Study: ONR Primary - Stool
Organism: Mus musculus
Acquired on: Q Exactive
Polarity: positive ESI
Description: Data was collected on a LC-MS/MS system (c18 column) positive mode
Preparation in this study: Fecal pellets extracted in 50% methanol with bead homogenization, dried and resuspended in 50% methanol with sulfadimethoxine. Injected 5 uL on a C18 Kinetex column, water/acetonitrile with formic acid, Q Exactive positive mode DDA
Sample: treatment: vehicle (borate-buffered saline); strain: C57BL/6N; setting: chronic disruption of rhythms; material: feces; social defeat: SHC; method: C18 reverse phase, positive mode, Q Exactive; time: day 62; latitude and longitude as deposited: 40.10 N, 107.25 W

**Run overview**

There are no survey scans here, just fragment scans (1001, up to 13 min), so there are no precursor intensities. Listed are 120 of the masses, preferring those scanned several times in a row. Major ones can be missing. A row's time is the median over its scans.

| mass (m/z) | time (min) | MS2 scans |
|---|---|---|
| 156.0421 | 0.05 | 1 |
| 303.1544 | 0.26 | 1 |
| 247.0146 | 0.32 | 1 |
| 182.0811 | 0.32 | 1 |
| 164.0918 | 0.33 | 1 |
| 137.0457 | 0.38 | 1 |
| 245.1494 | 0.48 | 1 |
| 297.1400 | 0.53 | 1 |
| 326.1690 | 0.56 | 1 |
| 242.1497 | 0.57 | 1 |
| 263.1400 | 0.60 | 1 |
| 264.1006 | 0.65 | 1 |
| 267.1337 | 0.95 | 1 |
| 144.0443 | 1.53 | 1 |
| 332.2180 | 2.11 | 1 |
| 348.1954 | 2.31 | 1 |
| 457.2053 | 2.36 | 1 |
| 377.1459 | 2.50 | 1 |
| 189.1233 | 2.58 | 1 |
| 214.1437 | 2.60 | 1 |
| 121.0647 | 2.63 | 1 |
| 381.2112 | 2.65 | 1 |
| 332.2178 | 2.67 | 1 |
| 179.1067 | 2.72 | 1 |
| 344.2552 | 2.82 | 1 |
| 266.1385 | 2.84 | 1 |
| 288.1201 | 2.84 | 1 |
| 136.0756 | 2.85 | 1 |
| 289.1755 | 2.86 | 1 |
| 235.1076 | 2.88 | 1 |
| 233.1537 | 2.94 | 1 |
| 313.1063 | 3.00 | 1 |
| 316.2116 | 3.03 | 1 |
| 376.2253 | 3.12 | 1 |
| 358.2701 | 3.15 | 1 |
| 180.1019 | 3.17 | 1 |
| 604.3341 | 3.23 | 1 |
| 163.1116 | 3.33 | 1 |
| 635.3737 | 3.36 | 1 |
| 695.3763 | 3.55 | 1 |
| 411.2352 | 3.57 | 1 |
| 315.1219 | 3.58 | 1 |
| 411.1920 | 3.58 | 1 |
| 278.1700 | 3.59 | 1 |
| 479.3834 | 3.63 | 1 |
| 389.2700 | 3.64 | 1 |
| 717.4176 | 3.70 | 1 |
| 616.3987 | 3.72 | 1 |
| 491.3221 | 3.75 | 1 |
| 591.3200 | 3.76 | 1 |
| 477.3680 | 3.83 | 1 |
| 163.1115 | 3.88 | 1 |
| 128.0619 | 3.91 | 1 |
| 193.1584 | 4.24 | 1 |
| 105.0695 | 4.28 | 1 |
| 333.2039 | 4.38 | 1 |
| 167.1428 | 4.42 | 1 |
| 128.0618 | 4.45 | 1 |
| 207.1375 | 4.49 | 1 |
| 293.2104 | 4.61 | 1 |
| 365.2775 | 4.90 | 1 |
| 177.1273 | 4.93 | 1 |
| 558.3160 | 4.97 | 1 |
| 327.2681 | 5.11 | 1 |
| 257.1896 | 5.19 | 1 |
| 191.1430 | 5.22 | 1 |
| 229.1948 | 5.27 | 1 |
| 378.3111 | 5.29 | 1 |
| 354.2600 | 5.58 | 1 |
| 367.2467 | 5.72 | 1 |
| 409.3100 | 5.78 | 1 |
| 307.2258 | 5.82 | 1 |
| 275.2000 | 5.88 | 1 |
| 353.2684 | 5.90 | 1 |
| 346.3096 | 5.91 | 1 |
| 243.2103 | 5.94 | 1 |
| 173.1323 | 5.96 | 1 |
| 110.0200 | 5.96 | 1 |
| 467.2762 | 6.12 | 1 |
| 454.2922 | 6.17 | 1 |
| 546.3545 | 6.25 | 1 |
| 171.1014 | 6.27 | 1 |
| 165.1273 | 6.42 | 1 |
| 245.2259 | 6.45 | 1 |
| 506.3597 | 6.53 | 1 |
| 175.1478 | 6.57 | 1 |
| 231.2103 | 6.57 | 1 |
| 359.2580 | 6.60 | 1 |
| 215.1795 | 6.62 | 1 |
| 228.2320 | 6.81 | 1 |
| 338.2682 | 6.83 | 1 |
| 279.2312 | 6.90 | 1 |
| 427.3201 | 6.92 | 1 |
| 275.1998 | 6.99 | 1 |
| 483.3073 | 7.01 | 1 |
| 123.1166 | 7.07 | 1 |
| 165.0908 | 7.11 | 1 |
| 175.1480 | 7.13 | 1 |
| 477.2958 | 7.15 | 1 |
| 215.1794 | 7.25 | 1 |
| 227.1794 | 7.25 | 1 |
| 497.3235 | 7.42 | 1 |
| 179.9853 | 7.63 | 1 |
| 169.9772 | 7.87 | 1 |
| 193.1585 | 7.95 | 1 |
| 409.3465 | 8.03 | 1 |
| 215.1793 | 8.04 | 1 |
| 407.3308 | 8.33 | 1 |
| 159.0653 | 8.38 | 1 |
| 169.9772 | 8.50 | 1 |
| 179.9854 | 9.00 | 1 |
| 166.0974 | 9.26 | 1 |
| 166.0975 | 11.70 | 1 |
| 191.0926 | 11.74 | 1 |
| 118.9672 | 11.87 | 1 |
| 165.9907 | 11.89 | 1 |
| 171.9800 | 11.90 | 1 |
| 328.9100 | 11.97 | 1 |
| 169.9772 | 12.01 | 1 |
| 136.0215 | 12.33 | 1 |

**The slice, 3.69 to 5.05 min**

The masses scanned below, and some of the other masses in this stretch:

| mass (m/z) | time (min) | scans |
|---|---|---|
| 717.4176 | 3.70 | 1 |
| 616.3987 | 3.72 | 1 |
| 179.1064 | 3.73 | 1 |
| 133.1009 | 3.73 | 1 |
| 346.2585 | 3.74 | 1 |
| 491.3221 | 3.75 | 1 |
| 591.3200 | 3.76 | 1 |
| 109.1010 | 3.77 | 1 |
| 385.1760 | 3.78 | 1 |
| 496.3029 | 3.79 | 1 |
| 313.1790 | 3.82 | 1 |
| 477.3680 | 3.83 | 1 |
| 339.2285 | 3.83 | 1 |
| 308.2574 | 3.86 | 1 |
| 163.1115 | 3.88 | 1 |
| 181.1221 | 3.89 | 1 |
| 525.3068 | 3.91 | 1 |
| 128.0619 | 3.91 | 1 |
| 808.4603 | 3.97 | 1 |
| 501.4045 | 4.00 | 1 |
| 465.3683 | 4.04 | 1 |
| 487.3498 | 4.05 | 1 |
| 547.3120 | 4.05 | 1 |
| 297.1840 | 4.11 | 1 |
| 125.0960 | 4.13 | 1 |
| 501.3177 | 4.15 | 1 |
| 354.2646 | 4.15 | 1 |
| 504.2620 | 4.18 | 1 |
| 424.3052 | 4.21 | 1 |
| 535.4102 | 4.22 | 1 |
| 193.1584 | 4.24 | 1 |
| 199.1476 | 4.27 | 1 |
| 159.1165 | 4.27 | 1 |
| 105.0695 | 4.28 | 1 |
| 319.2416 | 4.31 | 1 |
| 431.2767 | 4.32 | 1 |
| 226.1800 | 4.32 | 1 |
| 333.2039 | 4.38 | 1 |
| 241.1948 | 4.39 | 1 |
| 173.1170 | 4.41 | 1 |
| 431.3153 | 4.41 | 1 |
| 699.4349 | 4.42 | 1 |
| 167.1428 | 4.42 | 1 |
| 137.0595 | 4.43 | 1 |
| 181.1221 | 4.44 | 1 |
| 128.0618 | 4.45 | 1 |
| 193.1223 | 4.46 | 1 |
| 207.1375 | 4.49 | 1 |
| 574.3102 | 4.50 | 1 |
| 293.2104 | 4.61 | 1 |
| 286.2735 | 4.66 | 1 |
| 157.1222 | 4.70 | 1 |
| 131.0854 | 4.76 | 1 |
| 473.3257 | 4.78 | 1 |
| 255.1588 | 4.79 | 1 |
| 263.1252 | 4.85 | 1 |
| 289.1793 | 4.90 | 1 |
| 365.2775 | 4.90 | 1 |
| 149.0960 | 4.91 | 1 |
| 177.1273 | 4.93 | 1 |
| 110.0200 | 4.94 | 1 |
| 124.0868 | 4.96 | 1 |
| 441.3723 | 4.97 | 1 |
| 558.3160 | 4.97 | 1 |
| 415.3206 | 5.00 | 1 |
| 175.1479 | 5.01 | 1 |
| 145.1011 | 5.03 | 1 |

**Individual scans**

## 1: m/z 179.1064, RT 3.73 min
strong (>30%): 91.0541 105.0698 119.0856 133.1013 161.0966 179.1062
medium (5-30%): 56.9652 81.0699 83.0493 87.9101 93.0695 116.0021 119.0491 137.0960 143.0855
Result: Ion C11H15O2+, likely [M+H]+ of C11H14O2; structure open.
Peak formulas, by exact mass: 179.1062 precursor; 161.0966 C11H13O+ (H2O lost); 143.0855 C11H11+ (2 H2O lost); 137.0960 C9H13O+ (C2H2O lost); 133.1013 C10H13+ (CH2O2 lost); 119.0856 C9H11+ (C2H4O2 lost); 119.0491 C8H7O+ (C3H8O lost); 105.0698 C8H9+ (C3H6O2 lost); 93.0695 C7H9+ (C4H6O2 lost); 91.0541 C7H7+ (C4H8O2 lost); 83.0493 C5H7O+ (C6H8O lost); 81.0699 C6H9+ (C5H6O2 lost)

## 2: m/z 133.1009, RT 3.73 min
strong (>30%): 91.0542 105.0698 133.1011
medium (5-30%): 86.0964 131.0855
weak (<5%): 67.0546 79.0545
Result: Formula only (level 4): ion C10H13+; adduct uncertain.
Peak formulas, by exact mass: 133.1011 precursor; 105.0698 C8H9+ (C2H4 lost); 91.0542 C7H7+ (C3H6 lost)

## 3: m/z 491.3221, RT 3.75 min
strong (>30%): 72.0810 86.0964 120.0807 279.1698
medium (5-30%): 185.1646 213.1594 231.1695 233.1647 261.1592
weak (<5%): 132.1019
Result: [M+H]+ of C26H42N4O5; a weak lead is CC(C)CC(N)C(=O)NC(CC(C)C)C(=O)NC(C(=O)NC(Cc1ccccc1)C(=O)O)C(C)C or something close to it. Likely class: Polypeptides.
Peak formulas, by exact mass: 279.1698 C15H23N2O3+; 261.1592 C15H21N2O2+; 233.1647 C14H21N2O+; 231.1695 C11H23N2O3+; 213.1594 C11H21N2O2+; 185.1646 C10H21N2O+; 120.0807 C8H10N+; 86.0964 C5H12N+; 72.0810 C4H10N+

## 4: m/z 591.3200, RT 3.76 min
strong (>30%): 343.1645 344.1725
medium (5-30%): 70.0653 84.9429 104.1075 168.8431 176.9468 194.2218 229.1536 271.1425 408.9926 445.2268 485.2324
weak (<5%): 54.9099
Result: Fragments with one fitting formula: 104.1075 C5H14NO+, 70.0653 C4H8N+.

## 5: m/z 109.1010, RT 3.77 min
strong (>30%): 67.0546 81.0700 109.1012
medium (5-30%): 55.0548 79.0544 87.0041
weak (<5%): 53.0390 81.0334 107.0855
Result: The ion is C8H13+.
Peak formulas, by exact mass: 109.1012 precursor; 81.0700 C6H9+ (C2H4 lost); 79.0544 C6H7+ (C2H6 lost); 67.0546 C5H7+ (C3H6 lost); 55.0548 C4H7+ (C4H6 lost)

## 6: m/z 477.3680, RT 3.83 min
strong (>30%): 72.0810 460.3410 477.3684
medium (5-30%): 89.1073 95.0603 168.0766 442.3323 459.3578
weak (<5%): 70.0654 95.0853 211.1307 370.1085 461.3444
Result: Ion C28H49N2O4+, likely [M+H]+ of C28H48N2O4; structure open.
Peak formulas, by exact mass: 477.3684 precursor; 460.3410 C28H46NO4+ (NH3 lost); 459.3578 C28H47N2O3+ (H2O lost); 442.3323 C28H44NO3+ (H2O + NH3 lost); 95.0853 C7H11+; 95.0603 C5H7N2+; 89.1073 C4H13N2+; 72.0810 C4H10N+; 70.0654 C4H8N+
Ranked candidates for C28H48N2O4 [M+H]+: 0.15 CC(CCC(=O)NCCCCN)C1CCC2C3C(=O)C(O)C4CC(O)CCC4(C)C3CCC12C (in silico); 0.05 CC(CCC(=O)NCCCCN)C1CCC2C3C(O)CC4CC(=O)CCC4(C)C3CC(O)C12C (in silico); 0.80 something else

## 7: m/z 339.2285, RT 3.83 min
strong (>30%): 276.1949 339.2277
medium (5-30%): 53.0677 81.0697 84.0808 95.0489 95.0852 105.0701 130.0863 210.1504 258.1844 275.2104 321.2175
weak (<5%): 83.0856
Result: Ion formula probably C18H31N2O4+.
Peak formulas, by exact mass: 339.2277 precursor; 321.2175 C18H29N2O3+ (H2O lost); 276.1949 C17H26NO2+ (CH5NO2 lost); 258.1844 C17H24NO+; 130.0863 C6H12NO2+; 105.0701 C8H9+; 95.0852 C7H11+; 95.0489 C6H7O+; 84.0808 C5H10N+; 83.0856 C6H11+; 81.0697 C6H9+
Ranked candidates for C18H30N2O4 [M+H]+: 0.16 NC(CCCCn1cccc1CCCCCCCC(=O)O)C(=O)O (in silico); 0.84 something else

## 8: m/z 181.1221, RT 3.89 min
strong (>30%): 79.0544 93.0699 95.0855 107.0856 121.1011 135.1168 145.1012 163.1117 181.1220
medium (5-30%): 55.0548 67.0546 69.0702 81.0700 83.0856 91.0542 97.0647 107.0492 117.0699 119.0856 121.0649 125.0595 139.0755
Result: Putatively Dihydroactinidiolide (C11H16O2, [M+H]+): CC1(C)CCCC2(C)OC(=O)C=C12.
Peak formulas, by exact mass: 181.1220 precursor; 163.1117 C11H15O+ (H2O lost); 145.1012 C11H13+ (2 H2O lost); 139.0755 C8H11O2+ (C3H6 lost); 135.1168 C10H15+ (CH2O2 lost); 125.0595 C7H9O2+ (C4H8 lost); 121.1011 C9H13+ (C2H4O2 lost); 121.0649 C8H9O+ (C3H8O lost); 119.0856 C9H11+ (C2H6O2 lost); 107.0856 C8H11+ (C3H6O2 lost); 107.0492 C7H7O+ (C4H10O lost); 97.0647 C6H9O+ (C5H8O lost); 95.0855 C7H11+ (C4H6O2 lost); 93.0699 C7H9+ (C4H8O2 lost); 91.0542 C7H7+ (C4H10O2 lost); 83.0856 C6H11+ (C5H6O2 lost); 81.0700 C6H9+ (C5H8O2 lost); 79.0544 C6H7+ (C5H10O2 lost); 69.0702 C5H9+ (C6H8O2 lost); 67.0546 C5H7+ (C6H10O2 lost); 55.0548 C4H7+ (C7H10O2 lost)

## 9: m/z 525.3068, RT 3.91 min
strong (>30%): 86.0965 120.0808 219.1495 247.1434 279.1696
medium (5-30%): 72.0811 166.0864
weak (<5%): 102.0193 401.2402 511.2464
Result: Ion C29H41N4O5+, likely [M+H]+ of C29H40N4O5; structure open.
Peak formulas, by exact mass: 279.1696 C15H23N2O3+; 247.1434 C14H19N2O2+; 219.1495 C13H19N2O+; 166.0864 C9H12NO2+; 120.0808 C8H10N+; 102.0193 C3H4NO3+; 86.0965 C5H12N+; 72.0811 C4H10N+
Ranked candidates for C29H40N4O5 [M+H]+: 0.18 CC(C)CC(NC(=O)C(NC(=O)C(N)Cc1ccccc1)C(C)C)C(=O)NC(Cc1ccccc1)C(=O)O (in silico); 0.05 CCC(C)C(NC(=O)C(NC(=O)C(N)Cc1ccccc1)C(C)C)C(=O)NC(Cc1ccccc1)C(=O)O (in silico); 0.77 something else

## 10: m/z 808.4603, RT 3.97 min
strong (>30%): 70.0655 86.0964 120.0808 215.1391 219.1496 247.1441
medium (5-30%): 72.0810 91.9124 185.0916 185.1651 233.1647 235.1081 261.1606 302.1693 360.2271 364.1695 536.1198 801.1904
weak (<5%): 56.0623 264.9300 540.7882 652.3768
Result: Ion formula probably C42H62N7O9+.
Peak formulas, by exact mass: 652.3768 C40H50N3O5+; 364.1695 C26H22NO+; 360.2271 C20H30N3O3+; 261.1606 C15H21N2O2+; 247.1441 C14H19N2O2+; 235.1081 C12H15N2O3+; 233.1647 C14H21N2O+; 219.1496 C13H19N2O+; 215.1391 C10H19N2O3+; 185.1651 C10H21N2O+; 185.0916 C8H13N2O3+; 120.0808 C8H10N+; 86.0964 C5H12N+; 72.0810 C4H10N+; 70.0655 C4H8N+

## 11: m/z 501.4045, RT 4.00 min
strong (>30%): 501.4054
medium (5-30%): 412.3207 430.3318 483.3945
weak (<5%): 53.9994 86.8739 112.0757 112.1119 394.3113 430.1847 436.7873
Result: Ion formula probably C31H53N2O3+.
Peak formulas, by exact mass: 501.4054 precursor; 483.3945 C31H51N2O2+ (H2O lost); 430.3318 C27H44NO3+ (C4H9N lost); 412.3207 C27H42NO2+ (C4H11NO lost); 112.1119 C7H14N+; 112.0757 C6H10NO+

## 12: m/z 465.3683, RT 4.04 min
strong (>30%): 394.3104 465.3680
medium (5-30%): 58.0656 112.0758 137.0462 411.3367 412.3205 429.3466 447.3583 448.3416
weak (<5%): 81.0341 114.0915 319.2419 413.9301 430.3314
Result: [M+H]+ of C27H48N2O4: 1,3-diaminopropane-CA, CC(CCC(=O)NCCCN)C1CCC2C3C(O)CC4CC(O)CCC4(C)C3CC(O)C12C, or an isomer much like it.
Peak formulas, by exact mass: 465.3680 precursor; 448.3416 C27H46NO4+ (NH3 lost); 447.3583 C27H47N2O3+ (H2O lost); 430.3314 C27H44NO3+ (H2O + NH3 lost); 429.3466 C27H45N2O2+ (2 H2O lost); 412.3205 C27H42NO2+ (2 H2O + NH3 lost); 411.3367 C27H43N2O+ (3 H2O lost); 394.3104 C27H40NO+; 319.2419 C24H31+; 137.0462 C7H7NO2+•; 114.0915 C6H12NO+; 112.0758 C6H10NO+; 81.0341 C5H5O+; 58.0656 C3H8N+
Ranked candidates for C27H48N2O4 [M+H]+: 0.35 1,3-diaminopropane-CA, CC(CCC(=O)NCCCN)C1CCC2C3C(O)CC4CC(O)CCC4(C)C3CC(O)C12C; 0.03 CC(CCC(=O)NCCCN)C1CCC2C3C(O)C(O)C4CC(O)CCC4(C)C3CCC12C (in silico); 0.62 something else

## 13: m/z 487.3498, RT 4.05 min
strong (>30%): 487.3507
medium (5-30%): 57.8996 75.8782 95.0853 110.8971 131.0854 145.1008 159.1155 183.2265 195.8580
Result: Comes out with scan 12, and the two masses fit one molecule, C27H48N2O4, as [M+H]+ there and [M+Na]+ here. That would make the ion C27H48N2NaO4+.

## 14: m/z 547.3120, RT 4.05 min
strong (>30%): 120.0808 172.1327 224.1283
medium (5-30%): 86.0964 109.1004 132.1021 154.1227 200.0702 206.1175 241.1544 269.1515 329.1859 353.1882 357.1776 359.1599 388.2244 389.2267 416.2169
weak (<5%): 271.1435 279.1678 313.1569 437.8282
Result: Ion C28H43N4O7+, likely [M+H]+ of C28H42N4O7; structure open.
Peak formulas, by exact mass: 416.2169 C22H30N3O5+ (C6H13NO2 lost); 359.1599 C19H23N2O5+ (C9H20N2O2 lost); 357.1776 C15H25N4O6+ (C13H18O lost); 329.1859 C19H25N2O3+; 271.1435 C16H19N2O2+; 241.1544 C12H21N2O3+; 224.1283 C12H18NO3+; 206.1175 C12H16NO2+; 200.0702 C12H10NO2+; 172.1327 C9H18NO2+; 154.1227 C9H16NO+; 132.1021 C6H14NO2+; 120.0808 C8H10N+; 109.1004 C8H13+; 86.0964 C5H12N+

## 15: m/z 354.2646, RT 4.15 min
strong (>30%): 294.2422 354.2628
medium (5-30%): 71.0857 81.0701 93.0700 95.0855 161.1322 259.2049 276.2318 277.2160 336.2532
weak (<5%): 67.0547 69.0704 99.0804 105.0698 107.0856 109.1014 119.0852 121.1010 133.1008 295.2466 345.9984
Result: The ion is C20H36NO4+.
Peak formulas, by exact mass: 354.2628 precursor; 336.2532 C20H34NO3+ (H2O lost); 294.2422 C18H32NO2+ (C2H4O2 lost); 277.2160 C18H29O2+ (C2H7NO2 lost); 276.2318 C18H30NO+ (C2H6O3 lost); 259.2049 C18H27O+; 161.1322 C12H17+ (C8H19NO4 lost); 133.1008 C10H13+; 107.0856 C8H11+; 105.0698 C8H9+; 99.0804 C6H11O+; 95.0855 C7H11+; 93.0700 C7H9+; 81.0701 C6H9+; 71.0857 C5H11+; 69.0704 C5H9+; 67.0547 C5H7+

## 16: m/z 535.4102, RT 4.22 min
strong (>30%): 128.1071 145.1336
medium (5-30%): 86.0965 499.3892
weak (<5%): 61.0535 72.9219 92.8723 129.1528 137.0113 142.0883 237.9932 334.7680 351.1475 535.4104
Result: Ion C31H55N2O5+, likely [M+H]+ of C31H54N2O5; structure open. Likely class: Steroids and steroid derivatives.
Peak formulas, by exact mass: 535.4104 precursor; 499.3892 C31H51N2O3+ (2 H2O lost); 145.1336 C7H17N2O+; 128.1071 C7H14NO+; 86.0965 C5H12N+
Ranked candidates for C31H54N2O5 [M+H]+: 0.20 CC(=O)NCCCCCNC(=O)CCC(C)C1CCC2C3C(O)C(O)C4CC(O)CCC4(C)C3CCC12C (in silico); 0.80 something else

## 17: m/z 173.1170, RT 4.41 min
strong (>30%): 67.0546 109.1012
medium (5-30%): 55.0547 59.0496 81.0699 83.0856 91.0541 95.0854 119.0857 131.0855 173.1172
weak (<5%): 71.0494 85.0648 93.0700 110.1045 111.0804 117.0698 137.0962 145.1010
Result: The ion is C9H17O3+.
Peak formulas, by exact mass: 173.1172 precursor; 119.0857 C9H11+ (3 H2O lost); 109.1012 C8H13+ (CH2O2 + H2O lost); 95.0854 C7H11+ (C2H6O3 lost); 91.0541 C7H7+; 83.0856 C6H11+ (C3H6O3 lost); 81.0699 C6H9+ (C3H8O3 lost); 67.0546 C5H7+ (C4H10O3 lost); 59.0496 C3H7O+ (C6H10O2 lost); 55.0547 C4H7+ (C5H10O3 lost)

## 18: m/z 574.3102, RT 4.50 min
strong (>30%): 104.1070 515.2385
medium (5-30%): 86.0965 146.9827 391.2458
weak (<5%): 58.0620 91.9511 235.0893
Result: Tentatively the lipid LPC 18:2;O2 (C26H50NO9P, [M+Na]+).
Peak formulas, by exact mass: 515.2385 C23H41NaO9P+ (C3H9N lost); 391.2458 C21H36NaO5+ (C5H14NO4P lost); 146.9827 C2H5NaO4P+; 104.1070 C5H14NO+; 86.0965 C5H12N+

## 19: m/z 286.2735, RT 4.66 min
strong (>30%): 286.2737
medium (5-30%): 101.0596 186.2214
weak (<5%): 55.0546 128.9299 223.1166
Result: Ion C17H36NO2+, likely [M]+ of C17H36NO2; structure open. Likely class: Fatty Acyls.
Peak formulas, by exact mass: 286.2737 precursor; 186.2214 C12H28N+ (C5H8O2 lost); 101.0596 C5H9O2+ (C12H27N lost); 55.0546 C4H7+
Ranked candidates: 0.14 CCCCCCCCCC[N+](C)(C)CCCCC(=O)O as [M]+ (in silico); 0.03 5-(dodecylamino)pentanoic acid, CCCCCCCCCCCCNCCCCC(=O)O as [M+H]+; 0.83 something else

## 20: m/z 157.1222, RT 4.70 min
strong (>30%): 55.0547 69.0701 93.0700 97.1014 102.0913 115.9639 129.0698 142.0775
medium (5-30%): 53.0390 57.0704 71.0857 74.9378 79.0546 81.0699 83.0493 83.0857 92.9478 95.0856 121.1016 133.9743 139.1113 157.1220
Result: Ion C9H17O2+, likely [M+H]+ of C9H16O2; structure open.
Peak formulas, by exact mass: 157.1220 precursor; 139.1113 C9H15O+ (H2O lost); 121.1016 C9H13+ (2 H2O lost); 97.1014 C7H13+ (C2H4O2 lost); 95.0856 C7H11+ (C2H6O2 lost); 93.0700 C7H9+; 83.0857 C6H11+ (C3H6O2 lost); 83.0493 C5H7O+ (C4H10O lost); 81.0699 C6H9+ (C3H8O2 lost); 79.0546 C6H7+; 71.0857 C5H11+ (C4H6O2 lost); 69.0701 C5H9+ (C4H8O2 lost); 57.0704 C4H9+ (C5H8O2 lost); 55.0547 C4H7+ (C5H10O2 lost); 53.0390 C4H5+ (C5H12O2 lost)
Ranked candidates for C9H16O2 [M+H]+: 0.08 Delta-nonalactone, CCCCC1CCCC(=O)O1; 0.04 Allyl hexanoate, C=CCOC(=O)CCCCC; 0.88 something else

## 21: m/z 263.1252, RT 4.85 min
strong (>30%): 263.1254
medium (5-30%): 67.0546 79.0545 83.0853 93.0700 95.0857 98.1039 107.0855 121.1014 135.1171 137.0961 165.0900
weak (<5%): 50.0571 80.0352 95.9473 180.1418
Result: The ion is C13H20NaO4+. Another ion of the same compound would help confirm this.
Peak formulas, by exact mass: 263.1254 precursor; 165.0900 C10H13O2+ (C3H7NaO2 lost); 137.0961 C9H13O+ (C4H7NaO3 lost); 135.1171 C10H15+ (C3H5NaO4 lost); 121.1014 C9H13+ (C4H7NaO4 lost); 107.0855 C8H11+ (C5H9NaO4 lost); 95.0857 C7H11+ (C6H9NaO4 lost); 93.0700 C7H9+ (C6H11NaO4 lost); 83.0853 C6H11+ (C7H9NaO4 lost); 79.0545 C6H7+ (C7H13NaO4 lost); 67.0546 C5H7+ (C8H13NaO4 lost)

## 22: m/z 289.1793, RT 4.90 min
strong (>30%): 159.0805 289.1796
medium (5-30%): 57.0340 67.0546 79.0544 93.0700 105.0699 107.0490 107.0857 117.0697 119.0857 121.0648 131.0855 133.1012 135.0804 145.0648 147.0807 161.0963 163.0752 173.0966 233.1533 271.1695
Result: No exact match. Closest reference: FA 18:4;O ([M+H-H2O]+ 275.2006), shifted by +13.9793 (+O -H2). That gives C18H25O3+. Treat the relationship as a lead only.
Peak formulas, by exact mass: 289.1796 precursor; 271.1695 C18H23O2+ (H2O lost); 233.1533 C15H21O2+ (C3H4O lost); 173.0966 C12H13O+ (C6H12O2 lost); 163.0752 C10H11O2+ (C8H14O lost); 161.0963 C11H13O+ (C7H12O2 lost); 159.0805 C11H11O+ (C7H14O2 lost); 147.0807 C10H11O+ (C8H14O2 lost); 145.0648 C10H9O+ (C8H16O2 lost); 135.0804 C9H11O+ (C9H14O2 lost); 133.1012 C10H13+ (C8H12O3 lost); 131.0855 C10H11+ (C8H14O3 lost); 121.0648 C8H9O+ (C10H16O2 lost); 119.0857 C9H11+ (C9H14O3 lost); 117.0697 C9H9+ (C9H16O3 lost); 107.0857 C8H11+ (C10H14O3 lost); 107.0490 C7H7O+ (C11H18O2 lost); 105.0699 C8H9+ (C10H16O3 lost); 93.0700 C7H9+ (C11H16O3 lost); 79.0544 C6H7+; 67.0546 C5H7+; 57.0340 C3H5O+

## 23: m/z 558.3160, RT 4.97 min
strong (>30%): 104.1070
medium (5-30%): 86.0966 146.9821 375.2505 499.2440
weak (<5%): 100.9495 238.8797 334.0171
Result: Ion C26H50NNaO8P+, likely [M+Na]+ of C26H50NO8P; structure open.
Peak formulas, by exact mass: 499.2440 C23H41NaO8P+ (C3H9N lost); 375.2505 C21H36NaO4+ (C5H14NO4P lost); 146.9821 C2H5NaO4P+; 104.1070 C5H14NO+; 86.0966 C5H12N+

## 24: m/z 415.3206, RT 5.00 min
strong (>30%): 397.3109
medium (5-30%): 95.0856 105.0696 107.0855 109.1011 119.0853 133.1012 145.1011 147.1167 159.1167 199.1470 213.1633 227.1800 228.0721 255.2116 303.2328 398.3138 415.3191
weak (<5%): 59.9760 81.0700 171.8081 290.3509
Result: The ion is C27H43O3+.
Peak formulas, by exact mass: 415.3191 precursor; 397.3109 C27H41O2+ (H2O lost); 303.2328 C20H31O2+ (C7H12O lost); 255.2116 C19H27+ (C8H16O3 lost); 227.1800 C17H23+ (C10H20O3 lost); 213.1633 C16H21+; 159.1167 C12H15+; 147.1167 C11H15+; 145.1011 C11H13+; 133.1012 C10H13+; 119.0853 C9H11+; 109.1011 C8H13+; 107.0855 C8H11+; 105.0696 C8H9+; 95.0856 C7H11+; 81.0700 C6H9+

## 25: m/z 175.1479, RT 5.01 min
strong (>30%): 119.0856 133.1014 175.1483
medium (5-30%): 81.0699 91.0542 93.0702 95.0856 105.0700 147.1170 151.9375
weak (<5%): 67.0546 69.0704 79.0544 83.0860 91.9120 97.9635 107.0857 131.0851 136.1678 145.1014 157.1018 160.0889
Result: The ion is C13H19+.
Peak formulas, by exact mass: 175.1483 precursor; 147.1170 C11H15+ (C2H4 lost); 145.1014 C11H13+ (C2H6 lost); 133.1014 C10H13+ (C3H6 lost); 131.0851 C10H11+ (C3H8 lost); 119.0856 C9H11+ (C4H8 lost); 107.0857 C8H11+ (C5H8 lost); 105.0700 C8H9+ (C5H10 lost); 95.0856 C7H11+ (C6H8 lost); 93.0702 C7H9+ (C6H10 lost); 91.0542 C7H7+ (C6H12 lost); 83.0860 C6H11+ (C7H8 lost); 81.0699 C6H9+ (C7H10 lost); 79.0544 C6H7+ (C7H12 lost); 69.0704 C5H9+ (C8H10 lost); 67.0546 C5H7+ (C8H12 lost)
Ranked candidates for C13H20O [M+H-H2O]+: 0.12 2,5,5-trimethyl-1,3,6,7-tetrahydronaphthalen-2-ol, CC1(O)CC=C2C(=CCCC2(C)C)C1; 0.03 CC1=CC2=CC(O)CC(C)(C)C2CC1 (in silico); 0.85 something else

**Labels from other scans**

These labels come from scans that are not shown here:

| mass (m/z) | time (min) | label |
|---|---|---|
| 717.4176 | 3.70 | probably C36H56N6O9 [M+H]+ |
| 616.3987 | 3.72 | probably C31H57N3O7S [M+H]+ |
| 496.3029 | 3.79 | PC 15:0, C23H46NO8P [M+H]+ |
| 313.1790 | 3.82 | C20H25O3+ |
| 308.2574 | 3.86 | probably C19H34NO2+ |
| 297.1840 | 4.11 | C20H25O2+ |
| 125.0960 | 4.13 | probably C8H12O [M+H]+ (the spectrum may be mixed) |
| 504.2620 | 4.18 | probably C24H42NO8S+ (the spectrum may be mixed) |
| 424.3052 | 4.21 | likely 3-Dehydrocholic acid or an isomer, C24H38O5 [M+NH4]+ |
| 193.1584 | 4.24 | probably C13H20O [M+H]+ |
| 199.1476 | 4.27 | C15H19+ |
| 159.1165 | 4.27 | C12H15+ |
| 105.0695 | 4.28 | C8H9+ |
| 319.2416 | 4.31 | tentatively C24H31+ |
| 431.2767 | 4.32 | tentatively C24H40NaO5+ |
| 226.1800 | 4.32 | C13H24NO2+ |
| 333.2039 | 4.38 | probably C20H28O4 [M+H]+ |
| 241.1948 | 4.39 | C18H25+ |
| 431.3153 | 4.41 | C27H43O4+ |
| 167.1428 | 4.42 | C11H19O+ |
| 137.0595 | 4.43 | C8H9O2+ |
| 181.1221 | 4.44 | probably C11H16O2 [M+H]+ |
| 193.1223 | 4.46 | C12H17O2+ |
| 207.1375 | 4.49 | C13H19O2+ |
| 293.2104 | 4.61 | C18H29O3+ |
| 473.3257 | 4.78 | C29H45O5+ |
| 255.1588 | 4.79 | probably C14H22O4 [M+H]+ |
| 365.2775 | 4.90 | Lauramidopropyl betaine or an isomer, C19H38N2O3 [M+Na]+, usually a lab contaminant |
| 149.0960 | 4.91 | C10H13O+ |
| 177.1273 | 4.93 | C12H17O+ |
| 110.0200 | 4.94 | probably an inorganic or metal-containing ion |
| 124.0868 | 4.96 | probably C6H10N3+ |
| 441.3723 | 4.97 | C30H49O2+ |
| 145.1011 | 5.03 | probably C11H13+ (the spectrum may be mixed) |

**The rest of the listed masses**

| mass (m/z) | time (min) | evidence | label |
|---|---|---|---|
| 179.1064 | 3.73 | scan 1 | probably C11H14O2 [M+H]+ |
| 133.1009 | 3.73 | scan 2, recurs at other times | C10H13+ (perhaps background, or a peak's tail) |
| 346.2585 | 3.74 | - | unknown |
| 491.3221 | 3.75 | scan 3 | tentatively CC(C)CC(N)C(=O)NC(CC(C)C)C(=O)NC(C(=O)NC(Cc1ccccc1)C(=O)O)C(C)C or an isomer, C26H42N4O5 [M+H]+ |
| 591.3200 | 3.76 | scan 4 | unknown |
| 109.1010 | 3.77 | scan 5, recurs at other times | C8H13+ (perhaps background, or a peak's tail) |
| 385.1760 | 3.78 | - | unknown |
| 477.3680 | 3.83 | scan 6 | probably C28H48N2O4 [M+H]+ |
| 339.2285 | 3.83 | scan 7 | tentatively C18H31N2O4+ |
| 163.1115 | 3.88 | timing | probably [M+H-H2O]+ of the molecule that gives 181.1221 (putatively Dihydroactinidiolide) |
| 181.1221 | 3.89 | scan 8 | putatively Dihydroactinidiolide, C11H16O2 [M+H]+ |
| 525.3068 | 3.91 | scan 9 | probably C29H40N4O5 [M+H]+ |
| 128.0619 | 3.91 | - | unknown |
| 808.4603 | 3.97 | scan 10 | tentatively C42H62N7O9+ |
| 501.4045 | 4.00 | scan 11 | tentatively C31H53N2O3+ |
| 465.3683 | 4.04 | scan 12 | 1,3-diaminopropane-CA or an isomer, C27H48N2O4 [M+H]+ |
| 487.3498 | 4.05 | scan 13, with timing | probably [M+Na]+ of the molecule that gives 465.3683 (1,3-diaminopropane-CA or an isomer) |
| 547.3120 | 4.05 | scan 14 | probably C28H42N4O7 [M+H]+ |
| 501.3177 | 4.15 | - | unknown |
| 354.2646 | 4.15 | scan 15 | C20H36NO4+ |
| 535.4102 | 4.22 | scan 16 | probably C31H54N2O5 [M+H]+ |
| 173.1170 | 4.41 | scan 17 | C9H17O3+ |
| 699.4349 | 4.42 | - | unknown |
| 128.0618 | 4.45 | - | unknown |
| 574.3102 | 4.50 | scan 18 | tentatively LPC 18:2;O2, C26H50NO9P [M+Na]+ |
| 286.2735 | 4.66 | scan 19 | probably C17H36NO2 [M]+ |
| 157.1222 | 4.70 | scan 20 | probably C9H16O2 [M+H]+ |
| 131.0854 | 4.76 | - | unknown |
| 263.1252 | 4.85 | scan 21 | probably C13H20NaO4+ |
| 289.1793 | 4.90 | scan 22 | C18H25O3+ |
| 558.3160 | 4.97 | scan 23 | probably C26H50NO8P [M+Na]+ |
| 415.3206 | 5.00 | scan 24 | C27H43O3+ |
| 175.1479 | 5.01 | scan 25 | C13H19+ |

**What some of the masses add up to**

- At 3.89 min, 2 masses probably come from one molecule, putatively Dihydroactinidiolide (C11H16O2): 181.1221 [M+H]+ and 163.1115 [M+H-H2O]+.
- At 4.04 min, 2 masses probably come from one molecule, 1,3-diaminopropane-CA or an isomer (C27H48N2O4): 465.3683 [M+H]+ and 487.3498 [M+Na]+.